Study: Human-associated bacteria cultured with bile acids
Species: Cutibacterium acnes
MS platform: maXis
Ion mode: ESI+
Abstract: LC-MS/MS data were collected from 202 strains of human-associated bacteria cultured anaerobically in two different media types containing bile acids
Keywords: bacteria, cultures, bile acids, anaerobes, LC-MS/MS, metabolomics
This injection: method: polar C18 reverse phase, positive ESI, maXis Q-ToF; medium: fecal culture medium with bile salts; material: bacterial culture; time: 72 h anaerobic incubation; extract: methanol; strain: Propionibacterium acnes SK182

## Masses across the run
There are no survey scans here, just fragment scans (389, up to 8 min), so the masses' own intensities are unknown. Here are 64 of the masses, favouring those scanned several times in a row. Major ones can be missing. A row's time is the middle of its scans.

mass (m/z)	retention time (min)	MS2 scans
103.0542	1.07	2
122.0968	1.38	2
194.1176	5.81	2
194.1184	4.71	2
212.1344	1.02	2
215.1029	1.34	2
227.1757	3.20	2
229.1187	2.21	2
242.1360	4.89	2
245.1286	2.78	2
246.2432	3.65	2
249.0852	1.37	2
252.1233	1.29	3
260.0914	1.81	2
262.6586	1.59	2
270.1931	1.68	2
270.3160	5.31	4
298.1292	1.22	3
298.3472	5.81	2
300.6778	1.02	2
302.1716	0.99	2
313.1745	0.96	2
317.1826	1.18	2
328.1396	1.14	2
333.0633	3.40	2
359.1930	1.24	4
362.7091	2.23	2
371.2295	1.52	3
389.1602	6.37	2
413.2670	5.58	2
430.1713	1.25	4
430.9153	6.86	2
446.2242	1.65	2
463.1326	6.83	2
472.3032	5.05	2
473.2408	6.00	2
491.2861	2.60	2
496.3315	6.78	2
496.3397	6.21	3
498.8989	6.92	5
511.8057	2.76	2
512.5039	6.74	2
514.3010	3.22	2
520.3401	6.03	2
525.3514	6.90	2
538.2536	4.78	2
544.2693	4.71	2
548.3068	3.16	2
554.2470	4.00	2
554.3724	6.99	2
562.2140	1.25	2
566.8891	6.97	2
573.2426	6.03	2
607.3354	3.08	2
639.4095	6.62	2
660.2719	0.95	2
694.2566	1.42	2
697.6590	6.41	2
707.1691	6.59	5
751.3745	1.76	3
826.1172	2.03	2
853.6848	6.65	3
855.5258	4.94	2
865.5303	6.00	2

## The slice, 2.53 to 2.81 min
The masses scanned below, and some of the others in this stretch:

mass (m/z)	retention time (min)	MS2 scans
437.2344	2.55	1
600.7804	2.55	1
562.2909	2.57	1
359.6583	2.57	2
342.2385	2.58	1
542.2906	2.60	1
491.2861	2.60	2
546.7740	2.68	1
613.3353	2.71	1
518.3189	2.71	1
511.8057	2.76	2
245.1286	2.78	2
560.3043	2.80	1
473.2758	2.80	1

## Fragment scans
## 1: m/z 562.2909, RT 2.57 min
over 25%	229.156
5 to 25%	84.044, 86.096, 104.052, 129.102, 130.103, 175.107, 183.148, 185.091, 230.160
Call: Composition C24H44N5O8S+; not identified further. A better scan would help confirm this.

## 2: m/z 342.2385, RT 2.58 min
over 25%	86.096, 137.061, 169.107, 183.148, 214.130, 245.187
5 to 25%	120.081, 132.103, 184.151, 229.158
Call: Ion formula probably C17H32N3O4+.
Peak formulas, by exact mass:
- 86.096 C5H12N+
- 120.081 C8H10N+
- 132.103 C6H14NO2+
- 183.148 C10H19N2O+ (C7H13NO3 lost)
- 229.158 C16H21O+
Structure candidates for C17H31N3O4 [M+H]+, most likely first:
- Pro-Ile-Ile, CCC(C)C(NC(=O)C(NC(=O)C1CCCN1)C(C)CC)C(=O)O: 0.08
- Pro-Leu-Ile, CCC(C)C(NC(=O)C(CC(C)C)NC(=O)C1CCCN1)C(=O)O: 0.06
- C=CCNCC(=O)NC(C(=O)NC(C(=O)OC)C(C)C)C(C)CC: 0.04
- other: 0.82

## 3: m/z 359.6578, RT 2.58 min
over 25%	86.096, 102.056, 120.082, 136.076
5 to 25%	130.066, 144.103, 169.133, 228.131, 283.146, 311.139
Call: Low-mass fragments fit 86.096 C5H12N+. Possible markers: 86.096 (leucine or isoleucine immonium). Formula: undetermined. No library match.

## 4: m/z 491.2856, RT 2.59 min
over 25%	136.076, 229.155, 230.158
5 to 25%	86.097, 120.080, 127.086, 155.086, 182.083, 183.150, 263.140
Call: Ion formula probably C25H39N4O6+.
Peak formulas, by exact mass:
- 86.097 C5H12N+
- 120.080 C8H10N+
- 127.086 C6H11N2O+
- 136.076 C8H10NO+
- 155.086 C12H11+
- 182.083 C12H10N2+•
- 229.155 C11H21N2O3+
- 263.140 C14H19N2O3+
Structure candidates for C25H38N4O6 [M+H]+, most likely first:
- tyrosyl-l-valyl-l-prolyl-l-leucine, CC(C)CC(NC(=O)C1CCCN1C(=O)C(NC(=O)C(N)Cc1ccc(O)cc1)C(C)C)C(=O)O: 0.34
- other: 0.66

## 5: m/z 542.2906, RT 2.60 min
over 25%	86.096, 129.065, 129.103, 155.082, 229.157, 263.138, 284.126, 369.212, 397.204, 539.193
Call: Low-mass fragments fit 155.082 C7H11N2O2+, 129.103 C6H13N2O+, 86.096 C5H12N+. Possible markers: 86.096 (leucine or isoleucine immonium). Formula: undetermined. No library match.

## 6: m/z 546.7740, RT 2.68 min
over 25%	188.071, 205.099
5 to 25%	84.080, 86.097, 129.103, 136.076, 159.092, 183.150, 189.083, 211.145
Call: Low-mass fragments fit 159.092 C10H11N2+, 136.076 C8H10NO+, 129.103 C6H13N2O+, 86.097 C5H12N+, 84.080 C5H10N+. Possible markers: 159.092 (tryptophan immonium). Formula: undetermined. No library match.

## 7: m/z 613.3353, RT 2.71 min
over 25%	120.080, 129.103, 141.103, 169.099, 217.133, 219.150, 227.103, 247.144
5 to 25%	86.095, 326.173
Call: Ion formula probably C31H45N6O7+. Another ion of the same compound would help confirm this.
Peak formulas, by exact mass:
- 120.080 C8H10N+
- 129.103 C6H13N2O+
- 141.103 C7H13N2O+
- 217.133 C13H17N2O+
- 219.150 C13H19N2O+
- 247.144 C14H19N2O2+

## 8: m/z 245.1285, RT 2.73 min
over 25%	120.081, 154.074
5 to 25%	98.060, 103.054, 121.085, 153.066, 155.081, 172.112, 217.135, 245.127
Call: [M+H]+ of C14H16N2O2; probably cyclo(L-Phe-D-Pro), O=C1NC(Cc2ccccc2)C(=O)N2CCCC12 or a near isomer. Likely class: Carboxylic acids and derivatives.
Peak formulas, by exact mass:
- 98.060 C5H8NO+ (C9H9NO lost)
- 103.054 C8H7+ (C6H10N2O2 lost)
- 120.081 C8H10N+ (C6H7NO2 lost)
- 153.066 C7H9N2O2+ (C7H8 lost)
- 154.074 C7H10N2O2+•
- 155.081 C7H11N2O2+ (C7H6 lost)
- 172.112 C12H14N+ (C2H3NO2 lost)
- 245.127 C14H17N2O2+ precursor

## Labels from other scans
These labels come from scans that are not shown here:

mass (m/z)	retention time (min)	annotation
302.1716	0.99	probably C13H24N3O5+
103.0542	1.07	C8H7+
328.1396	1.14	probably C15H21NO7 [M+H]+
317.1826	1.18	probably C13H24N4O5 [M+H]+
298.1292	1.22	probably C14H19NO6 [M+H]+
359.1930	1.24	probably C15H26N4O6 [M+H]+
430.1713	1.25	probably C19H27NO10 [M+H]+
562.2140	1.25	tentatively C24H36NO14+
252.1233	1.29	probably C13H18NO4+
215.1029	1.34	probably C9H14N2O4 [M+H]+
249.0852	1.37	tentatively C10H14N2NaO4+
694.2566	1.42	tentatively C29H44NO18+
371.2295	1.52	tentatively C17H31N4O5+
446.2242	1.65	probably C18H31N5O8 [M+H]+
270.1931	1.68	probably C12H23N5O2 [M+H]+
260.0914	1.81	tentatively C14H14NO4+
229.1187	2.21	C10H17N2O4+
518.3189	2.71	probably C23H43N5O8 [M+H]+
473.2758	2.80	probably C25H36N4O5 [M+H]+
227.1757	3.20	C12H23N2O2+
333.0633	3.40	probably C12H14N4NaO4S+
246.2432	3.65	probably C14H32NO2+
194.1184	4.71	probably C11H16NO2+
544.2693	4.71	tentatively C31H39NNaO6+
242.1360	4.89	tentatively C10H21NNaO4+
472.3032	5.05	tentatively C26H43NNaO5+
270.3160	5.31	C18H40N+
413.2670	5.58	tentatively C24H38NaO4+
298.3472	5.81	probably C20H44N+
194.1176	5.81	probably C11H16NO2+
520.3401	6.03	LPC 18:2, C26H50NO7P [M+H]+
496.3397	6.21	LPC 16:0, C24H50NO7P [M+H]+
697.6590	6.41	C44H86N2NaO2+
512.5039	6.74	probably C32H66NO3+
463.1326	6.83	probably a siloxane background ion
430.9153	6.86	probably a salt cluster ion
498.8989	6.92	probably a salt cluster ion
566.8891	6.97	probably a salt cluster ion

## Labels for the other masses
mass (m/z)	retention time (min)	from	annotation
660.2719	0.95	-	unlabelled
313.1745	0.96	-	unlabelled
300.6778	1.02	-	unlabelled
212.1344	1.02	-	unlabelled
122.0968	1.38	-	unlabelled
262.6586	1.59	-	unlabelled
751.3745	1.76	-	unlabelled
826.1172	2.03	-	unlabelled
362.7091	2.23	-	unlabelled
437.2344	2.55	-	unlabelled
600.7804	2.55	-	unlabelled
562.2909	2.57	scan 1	probably C24H44N5O8S+
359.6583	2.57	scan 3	unlabelled
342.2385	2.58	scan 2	tentatively C17H32N3O4+
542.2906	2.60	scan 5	unlabelled
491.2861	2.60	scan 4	tentatively C25H39N4O6+
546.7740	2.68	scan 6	unlabelled
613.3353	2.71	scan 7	tentatively C31H45N6O7+
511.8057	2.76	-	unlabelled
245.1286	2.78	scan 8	likely cyclo(L-Phe-D-Pro) or an isomer, C14H16N2O2 [M+H]+
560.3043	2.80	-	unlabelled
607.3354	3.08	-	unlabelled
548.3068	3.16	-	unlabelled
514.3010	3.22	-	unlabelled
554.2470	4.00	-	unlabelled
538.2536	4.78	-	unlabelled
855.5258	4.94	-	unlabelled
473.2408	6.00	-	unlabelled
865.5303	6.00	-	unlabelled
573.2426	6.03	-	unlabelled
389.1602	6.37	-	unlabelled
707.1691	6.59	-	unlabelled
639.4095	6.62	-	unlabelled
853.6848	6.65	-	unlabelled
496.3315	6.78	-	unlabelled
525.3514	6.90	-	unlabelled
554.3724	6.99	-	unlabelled